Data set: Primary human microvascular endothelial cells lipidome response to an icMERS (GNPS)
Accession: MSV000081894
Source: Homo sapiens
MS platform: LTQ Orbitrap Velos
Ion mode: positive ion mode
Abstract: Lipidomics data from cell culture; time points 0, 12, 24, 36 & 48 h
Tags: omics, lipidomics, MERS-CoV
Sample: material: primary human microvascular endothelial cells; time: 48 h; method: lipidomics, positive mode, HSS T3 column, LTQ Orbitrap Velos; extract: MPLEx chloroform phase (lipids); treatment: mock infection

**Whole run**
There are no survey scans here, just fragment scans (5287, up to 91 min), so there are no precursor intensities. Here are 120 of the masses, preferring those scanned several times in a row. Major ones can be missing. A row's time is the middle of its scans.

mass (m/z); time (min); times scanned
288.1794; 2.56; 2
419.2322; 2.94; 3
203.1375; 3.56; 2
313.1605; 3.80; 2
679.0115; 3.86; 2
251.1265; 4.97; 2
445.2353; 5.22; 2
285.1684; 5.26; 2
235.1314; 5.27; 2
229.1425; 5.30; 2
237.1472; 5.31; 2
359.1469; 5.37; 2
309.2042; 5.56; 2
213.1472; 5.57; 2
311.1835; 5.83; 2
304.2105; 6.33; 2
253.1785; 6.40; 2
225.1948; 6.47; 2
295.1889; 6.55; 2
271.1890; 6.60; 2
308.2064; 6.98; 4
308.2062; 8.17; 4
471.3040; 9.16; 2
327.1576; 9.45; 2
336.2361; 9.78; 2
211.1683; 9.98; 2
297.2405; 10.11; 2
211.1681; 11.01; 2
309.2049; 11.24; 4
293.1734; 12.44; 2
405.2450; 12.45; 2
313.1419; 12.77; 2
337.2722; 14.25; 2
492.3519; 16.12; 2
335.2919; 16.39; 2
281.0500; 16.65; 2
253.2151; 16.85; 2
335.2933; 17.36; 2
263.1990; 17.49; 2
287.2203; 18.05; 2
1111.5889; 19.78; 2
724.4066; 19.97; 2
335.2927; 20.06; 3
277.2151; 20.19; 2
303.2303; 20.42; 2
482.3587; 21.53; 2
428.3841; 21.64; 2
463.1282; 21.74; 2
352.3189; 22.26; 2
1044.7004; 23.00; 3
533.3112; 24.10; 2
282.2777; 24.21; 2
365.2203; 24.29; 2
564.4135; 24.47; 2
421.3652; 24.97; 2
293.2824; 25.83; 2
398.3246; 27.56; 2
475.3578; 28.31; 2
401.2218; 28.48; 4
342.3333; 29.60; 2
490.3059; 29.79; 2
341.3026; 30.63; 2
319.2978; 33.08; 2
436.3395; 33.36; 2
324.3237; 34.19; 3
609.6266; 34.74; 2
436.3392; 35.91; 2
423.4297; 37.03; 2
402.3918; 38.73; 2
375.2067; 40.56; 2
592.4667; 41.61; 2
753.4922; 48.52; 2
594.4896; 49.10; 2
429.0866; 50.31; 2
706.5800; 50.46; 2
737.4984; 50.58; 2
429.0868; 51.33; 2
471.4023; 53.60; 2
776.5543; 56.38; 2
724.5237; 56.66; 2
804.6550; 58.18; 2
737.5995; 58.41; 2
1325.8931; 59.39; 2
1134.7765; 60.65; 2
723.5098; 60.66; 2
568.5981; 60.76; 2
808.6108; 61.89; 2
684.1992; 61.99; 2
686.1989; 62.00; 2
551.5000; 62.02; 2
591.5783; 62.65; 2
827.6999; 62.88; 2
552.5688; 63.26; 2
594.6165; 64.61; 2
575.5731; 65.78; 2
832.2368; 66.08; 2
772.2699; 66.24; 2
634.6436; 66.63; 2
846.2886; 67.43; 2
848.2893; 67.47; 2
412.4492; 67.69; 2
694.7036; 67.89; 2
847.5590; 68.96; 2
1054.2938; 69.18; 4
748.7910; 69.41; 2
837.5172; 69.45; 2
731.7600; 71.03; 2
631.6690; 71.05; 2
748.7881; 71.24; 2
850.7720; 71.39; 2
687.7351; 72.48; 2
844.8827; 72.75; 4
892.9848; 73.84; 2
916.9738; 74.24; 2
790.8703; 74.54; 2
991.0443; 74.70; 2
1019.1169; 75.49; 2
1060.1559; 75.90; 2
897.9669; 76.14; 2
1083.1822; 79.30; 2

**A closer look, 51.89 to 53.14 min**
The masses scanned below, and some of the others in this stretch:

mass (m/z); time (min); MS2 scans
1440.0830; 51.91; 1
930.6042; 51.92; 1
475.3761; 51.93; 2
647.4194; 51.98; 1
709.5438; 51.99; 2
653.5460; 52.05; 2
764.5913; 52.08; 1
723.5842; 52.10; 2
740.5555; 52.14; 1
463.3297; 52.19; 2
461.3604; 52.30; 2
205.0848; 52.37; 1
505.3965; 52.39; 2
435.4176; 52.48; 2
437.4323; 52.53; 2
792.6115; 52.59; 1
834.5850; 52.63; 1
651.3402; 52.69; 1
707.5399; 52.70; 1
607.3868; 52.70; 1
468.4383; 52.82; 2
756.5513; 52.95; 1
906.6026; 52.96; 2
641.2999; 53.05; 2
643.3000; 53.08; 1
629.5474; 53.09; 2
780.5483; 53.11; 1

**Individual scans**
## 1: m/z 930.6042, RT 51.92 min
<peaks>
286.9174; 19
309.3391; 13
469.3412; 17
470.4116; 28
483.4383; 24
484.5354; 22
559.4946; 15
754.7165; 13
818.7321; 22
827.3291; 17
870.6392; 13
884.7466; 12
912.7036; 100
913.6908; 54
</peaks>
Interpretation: Tentative composition C49H89NO13P+. This scan alone may not settle the call. Much of the strong signal is not assigned to this ion.

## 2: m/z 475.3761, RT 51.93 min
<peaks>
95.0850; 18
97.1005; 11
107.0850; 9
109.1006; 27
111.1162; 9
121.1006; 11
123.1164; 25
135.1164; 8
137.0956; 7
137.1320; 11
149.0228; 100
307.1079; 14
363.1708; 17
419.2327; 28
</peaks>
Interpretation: Ion C30H51O4+, likely [M+H]+ of C30H50O4; structure open. (p = 0.88).
Candidates for C30H50O4 [M+H]+, with the chance of each: Diundecyl phthalate, CCCCCCCCCCCOC(=O)c1ccccc1C(=O)OCCCCCCCCCCC, p=0.08; 2-docosoxycarbonylbenzoic acid, CCCCCCCCCCCCCCCCCCCCCCOC(=O)c1ccccc1C(=O)O, p=0.06; other, p=0.86

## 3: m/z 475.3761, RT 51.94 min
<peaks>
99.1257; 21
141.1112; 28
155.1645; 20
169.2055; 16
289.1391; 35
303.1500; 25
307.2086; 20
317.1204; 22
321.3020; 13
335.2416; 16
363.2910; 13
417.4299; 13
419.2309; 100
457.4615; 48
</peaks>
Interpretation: Tentative composition C30H51O4+. This scan alone may not settle the call. Much of the strong signal is not assigned to this ion.

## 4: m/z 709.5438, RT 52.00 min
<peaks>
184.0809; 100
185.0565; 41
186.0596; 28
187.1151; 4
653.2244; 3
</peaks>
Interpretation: Ranked ion formulas (unconfirmed): C37H78N2O8P+, score 0.20. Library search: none.

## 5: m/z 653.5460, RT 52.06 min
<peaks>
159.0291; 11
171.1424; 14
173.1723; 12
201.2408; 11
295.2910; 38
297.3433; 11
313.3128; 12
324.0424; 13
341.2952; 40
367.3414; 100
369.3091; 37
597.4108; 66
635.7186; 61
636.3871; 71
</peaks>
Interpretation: The ion is C43H73O4+. This scan alone may not settle the call. Much of the strong signal is not assigned to this ion.

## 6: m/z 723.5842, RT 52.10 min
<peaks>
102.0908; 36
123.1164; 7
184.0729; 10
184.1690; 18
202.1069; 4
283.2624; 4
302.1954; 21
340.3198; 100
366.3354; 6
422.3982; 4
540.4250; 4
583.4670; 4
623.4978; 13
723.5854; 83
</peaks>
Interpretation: Tentative composition C42H79N2O7+. (p = 0.62)

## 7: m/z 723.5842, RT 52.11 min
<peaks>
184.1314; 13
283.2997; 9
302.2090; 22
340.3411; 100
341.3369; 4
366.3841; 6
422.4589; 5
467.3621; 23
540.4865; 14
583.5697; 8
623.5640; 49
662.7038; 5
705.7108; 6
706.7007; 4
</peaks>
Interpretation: Tentative composition C42H79N2O7+. This scan alone may not settle the call.

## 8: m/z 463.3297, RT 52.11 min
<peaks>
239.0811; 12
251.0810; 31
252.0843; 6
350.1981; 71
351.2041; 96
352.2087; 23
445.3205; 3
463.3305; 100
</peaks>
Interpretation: Tentatively 1,4-bis(octylamino)anthracene-9,10-dione, CCCCCCCCNc1ccc(NCCCCCCCC)c2c1C(=O)c1ccccc1C2=O or a related isomer (C30H42N2O2, [M+H]+). (p = 0.52).
Candidates for C30H42N2O2 [M+H]+, with the chance of each: 1,4-bis(octylamino)anthracene-9,10-dione, CCCCCCCCNc1ccc(NCCCCCCCC)c2c1C(=O)c1ccccc1C2=O, p=0.26; 1,4-bis(2-ethylhexylamino)anthracene-9,10-dione, CCCCC(CC)CNc1ccc(NCC(CC)CCCC)c2c1C(=O)c1ccccc1C2=O, p=0.26; other, p=0.48

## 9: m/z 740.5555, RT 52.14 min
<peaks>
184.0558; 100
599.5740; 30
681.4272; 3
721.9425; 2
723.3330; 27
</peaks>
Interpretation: Tentative composition C42H79NO7P+. This scan alone may not settle the call. Much of the strong signal is not assigned to this ion.

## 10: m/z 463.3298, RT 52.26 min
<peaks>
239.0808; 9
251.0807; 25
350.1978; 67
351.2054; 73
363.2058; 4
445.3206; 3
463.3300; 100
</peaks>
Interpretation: Tentatively 1,4-bis(octylamino)anthracene-9,10-dione, CCCCCCCCNc1ccc(NCCCCCCCC)c2c1C(=O)c1ccccc1C2=O or a related isomer (C30H42N2O2, [M+H]+). (p = 0.52).
Candidates for C30H42N2O2 [M+H]+, with the chance of each: 1,4-bis(octylamino)anthracene-9,10-dione, CCCCCCCCNc1ccc(NCCCCCCCC)c2c1C(=O)c1ccccc1C2=O, p=0.26; 1,4-bis(2-ethylhexylamino)anthracene-9,10-dione, CCCCC(CC)CNc1ccc(NCC(CC)CCCC)c2c1C(=O)c1ccccc1C2=O, p=0.26; other, p=0.48

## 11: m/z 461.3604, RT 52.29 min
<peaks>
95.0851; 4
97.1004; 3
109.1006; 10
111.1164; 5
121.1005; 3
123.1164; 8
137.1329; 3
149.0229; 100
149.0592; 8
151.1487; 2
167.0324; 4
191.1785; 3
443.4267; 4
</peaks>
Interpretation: Ion C29H49O4+, likely [M+H]+ of C29H48O4; structure open. (p = 0.89).
Candidates for C29H48O4 [M+H]+, with the chance of each: 1-O-decyl 2-O-undecyl benzene-1,2-dicarboxylate, CCCCCCCCCCCOC(=O)c1ccccc1C(=O)OCCCCCCCCCC, p=0.19; 2-henicosoxycarbonylbenzoic acid, CCCCCCCCCCCCCCCCCCCCCOC(=O)c1ccccc1C(=O)O, p=0.07; 1-O-decyl 2-O-(9-methyldecyl) benzene-1,2-dicarboxylate, CCCCCCCCCCOC(=O)c1ccccc1C(=O)OCCCCCCCCC(C)C, p=0.03; other, p=0.71

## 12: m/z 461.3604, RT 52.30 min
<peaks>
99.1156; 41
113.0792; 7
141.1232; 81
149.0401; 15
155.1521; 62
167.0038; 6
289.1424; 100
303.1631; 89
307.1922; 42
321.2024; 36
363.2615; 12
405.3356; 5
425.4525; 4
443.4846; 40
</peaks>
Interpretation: The ion is C29H49O4+. This scan alone may not settle the call. Much of the strong signal is not assigned to this ion.

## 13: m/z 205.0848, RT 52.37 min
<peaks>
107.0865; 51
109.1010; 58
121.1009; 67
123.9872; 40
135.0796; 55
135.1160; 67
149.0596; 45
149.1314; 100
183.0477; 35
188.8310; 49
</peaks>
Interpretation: Tentative composition C12H13O3+. May be an in-source fragment.

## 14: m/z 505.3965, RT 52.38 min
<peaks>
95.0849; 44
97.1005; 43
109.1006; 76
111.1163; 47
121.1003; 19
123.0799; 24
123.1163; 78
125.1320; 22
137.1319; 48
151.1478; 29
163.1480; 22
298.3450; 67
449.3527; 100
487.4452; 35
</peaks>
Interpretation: Low-mass fragments fit 137.1319 C10H17+, 123.1163 C9H15+, 111.1163 C8H15+, 109.1006 C8H13+, 95.0849 C7H11+. Ranked ion formulas (unconfirmed): C30H53N2O4+, score 0.64. If right, neutral C30H52N2O4, [M+H]+. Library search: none.

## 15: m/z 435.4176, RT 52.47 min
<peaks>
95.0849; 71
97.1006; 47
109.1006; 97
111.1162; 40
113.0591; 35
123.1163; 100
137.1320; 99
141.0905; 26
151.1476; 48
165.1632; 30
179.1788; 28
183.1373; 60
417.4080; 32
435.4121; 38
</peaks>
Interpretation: The ion is C29H55O2+. (p = 0.93)

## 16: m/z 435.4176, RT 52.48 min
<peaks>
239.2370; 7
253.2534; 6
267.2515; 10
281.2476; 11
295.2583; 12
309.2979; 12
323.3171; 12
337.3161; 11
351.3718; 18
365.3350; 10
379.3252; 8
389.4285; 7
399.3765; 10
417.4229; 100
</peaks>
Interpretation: The ion is C29H55O2+. This scan alone may not settle the call. Much of the strong signal is not assigned to this ion.

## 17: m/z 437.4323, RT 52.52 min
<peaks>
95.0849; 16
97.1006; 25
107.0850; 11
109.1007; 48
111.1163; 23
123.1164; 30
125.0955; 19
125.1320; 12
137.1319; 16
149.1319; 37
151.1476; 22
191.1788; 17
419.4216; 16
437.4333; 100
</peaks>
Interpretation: The ion is C29H57O2+. (p = 0.96)

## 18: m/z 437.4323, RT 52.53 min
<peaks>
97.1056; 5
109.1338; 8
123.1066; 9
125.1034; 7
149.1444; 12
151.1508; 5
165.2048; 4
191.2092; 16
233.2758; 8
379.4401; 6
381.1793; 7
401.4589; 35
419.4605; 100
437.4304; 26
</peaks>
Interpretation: The ion is C29H57O2+. This scan alone may not settle the call. Much of the strong signal is not assigned to this ion.

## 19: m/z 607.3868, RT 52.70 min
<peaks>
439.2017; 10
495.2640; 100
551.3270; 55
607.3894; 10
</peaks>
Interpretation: Mass differences fit C4H8 to 551.3270. Ion C38H56O4P+, likely [M+H]+ of C38H55O4P; structure open. (p = 0.86).
Candidates for C38H55O4P [M+H]+, with the chance of each: CC(C)(C)c1ccc(OP(=O)(Oc2ccc(C(C)(C)C)cc2C(C)(C)C)Oc2ccc(C(C)(C)C)cc2C(C)(C)C)cc1 (in silico), p=0.16; (2-tert-butylphenyl) bis(2,4-ditert-butylphenyl) phosphate, CC(C)(C)c1ccc(OP(=O)(Oc2ccccc2C(C)(C)C)Oc2ccc(C(C)(C)C)cc2C(C)(C)C)c(C(C)(C)C)c1, p=0.04; other, p=0.80

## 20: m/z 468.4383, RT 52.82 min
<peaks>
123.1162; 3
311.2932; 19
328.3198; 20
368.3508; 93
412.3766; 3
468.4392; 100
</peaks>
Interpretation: Tentatively CCCCCCCCCCCCCCCCCC(=O)OCCN1C(C)(C)CC(O)CC1(C)C or a related isomer (C29H57NO3, [M+H]+). (p = 0.52). Class: Fatty Acyls.
Candidates for C29H57NO3 [M+H]+, with the chance of each: CCCCCCCCCCCCCCCCCC(=O)OCCN1C(C)(C)CC(O)CC1(C)C, p=0.43; other, p=0.57

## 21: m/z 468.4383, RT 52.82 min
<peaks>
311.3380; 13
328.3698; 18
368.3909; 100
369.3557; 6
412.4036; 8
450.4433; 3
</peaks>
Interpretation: The ion is C29H58NO3+. This scan alone may not settle the call.

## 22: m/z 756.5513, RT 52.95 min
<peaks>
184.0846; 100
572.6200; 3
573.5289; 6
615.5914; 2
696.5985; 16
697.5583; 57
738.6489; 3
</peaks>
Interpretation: Ranked ion formulas (unconfirmed): C42H79NO8P+, score 0.28. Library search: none.

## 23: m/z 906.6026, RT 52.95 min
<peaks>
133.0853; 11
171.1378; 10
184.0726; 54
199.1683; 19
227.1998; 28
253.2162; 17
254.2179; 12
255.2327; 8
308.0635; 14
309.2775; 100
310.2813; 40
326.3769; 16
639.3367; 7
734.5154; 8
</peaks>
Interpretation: Tentative composition C47H89NO13P+. This scan alone may not settle the call. (p = 0.80)

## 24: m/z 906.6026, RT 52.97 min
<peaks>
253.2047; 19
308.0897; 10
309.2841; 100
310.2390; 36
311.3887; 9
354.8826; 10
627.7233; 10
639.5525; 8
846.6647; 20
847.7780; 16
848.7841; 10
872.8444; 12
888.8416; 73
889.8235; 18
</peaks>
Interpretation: Tentative composition C47H89NO13P+. This scan alone may not settle the call. Much of the strong signal is not assigned to this ion.

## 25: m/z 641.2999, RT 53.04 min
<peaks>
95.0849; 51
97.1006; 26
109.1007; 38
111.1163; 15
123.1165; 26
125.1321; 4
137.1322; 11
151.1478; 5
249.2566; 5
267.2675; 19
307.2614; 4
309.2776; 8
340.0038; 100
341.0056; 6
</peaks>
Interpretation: Low-mass fragments fit 123.1165 C9H15+, 111.1163 C8H15+, 109.1007 C8H13+, 97.1006 C7H13+, 95.0849 C7H11+. Formula: undetermined. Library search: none.

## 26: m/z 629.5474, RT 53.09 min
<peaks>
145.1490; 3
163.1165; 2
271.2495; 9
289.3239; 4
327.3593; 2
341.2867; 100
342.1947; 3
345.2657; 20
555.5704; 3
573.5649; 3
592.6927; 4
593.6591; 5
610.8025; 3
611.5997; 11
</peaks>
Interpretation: Tentative composition C41H73O4+.

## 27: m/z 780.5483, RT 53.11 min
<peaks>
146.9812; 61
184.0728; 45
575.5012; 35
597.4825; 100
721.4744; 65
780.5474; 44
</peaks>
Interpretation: Ion C42H80NNaO8P+, likely [M+Na]+ of C42H80NO8P; structure open. (p = 0.96)

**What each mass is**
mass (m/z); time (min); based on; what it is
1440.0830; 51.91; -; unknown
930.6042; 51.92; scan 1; tentatively C49H89NO13P+ (the spectrum may be mixed)
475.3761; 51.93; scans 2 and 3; probably C30H50O4 [M+H]+
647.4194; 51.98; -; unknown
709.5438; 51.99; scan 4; unknown
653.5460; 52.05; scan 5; probably C43H73O4+ (the spectrum may be mixed)
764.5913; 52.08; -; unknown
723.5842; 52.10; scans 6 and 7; tentatively C42H79N2O7+
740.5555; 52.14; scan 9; tentatively C42H79NO7P+ (the spectrum may be mixed)
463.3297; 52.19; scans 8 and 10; tentatively 1,4-bis(octylamino)anthracene-9,10-dione or an isomer, C30H42N2O2 [M+H]+, usually a lab contaminant
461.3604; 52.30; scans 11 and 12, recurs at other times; probably C29H48O4 [M+H]+ (perhaps background, or a peak's tail)
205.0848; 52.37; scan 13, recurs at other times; tentatively C12H13O3+ (perhaps background, or a peak's tail)
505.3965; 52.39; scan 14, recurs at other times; unknown (perhaps background, or a peak's tail)
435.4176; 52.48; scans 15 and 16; C29H55O2+
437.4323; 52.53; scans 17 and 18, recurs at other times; C29H57O2+ (perhaps background, or a peak's tail)
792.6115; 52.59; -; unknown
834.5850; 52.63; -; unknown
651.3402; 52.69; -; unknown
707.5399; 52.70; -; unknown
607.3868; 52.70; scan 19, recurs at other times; probably C38H55O4P [M+H]+ (perhaps background, or a peak's tail)
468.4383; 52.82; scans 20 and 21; tentatively CCCCCCCCCCCCCCCCCC(=O)OCCN1C(C)(C)CC(O)CC1(C)C or an isomer, C29H57NO3 [M+H]+, usually a lab contaminant
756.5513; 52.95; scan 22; unknown
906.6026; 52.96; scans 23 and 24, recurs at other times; tentatively C47H89NO13P+ (perhaps background, or a peak's tail)
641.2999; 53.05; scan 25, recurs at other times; unknown (perhaps background, or a peak's tail)
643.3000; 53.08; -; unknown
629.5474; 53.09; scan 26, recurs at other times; tentatively C41H73O4+ (perhaps background, or a peak's tail)
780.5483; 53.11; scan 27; probably C42H80NO8P [M+Na]+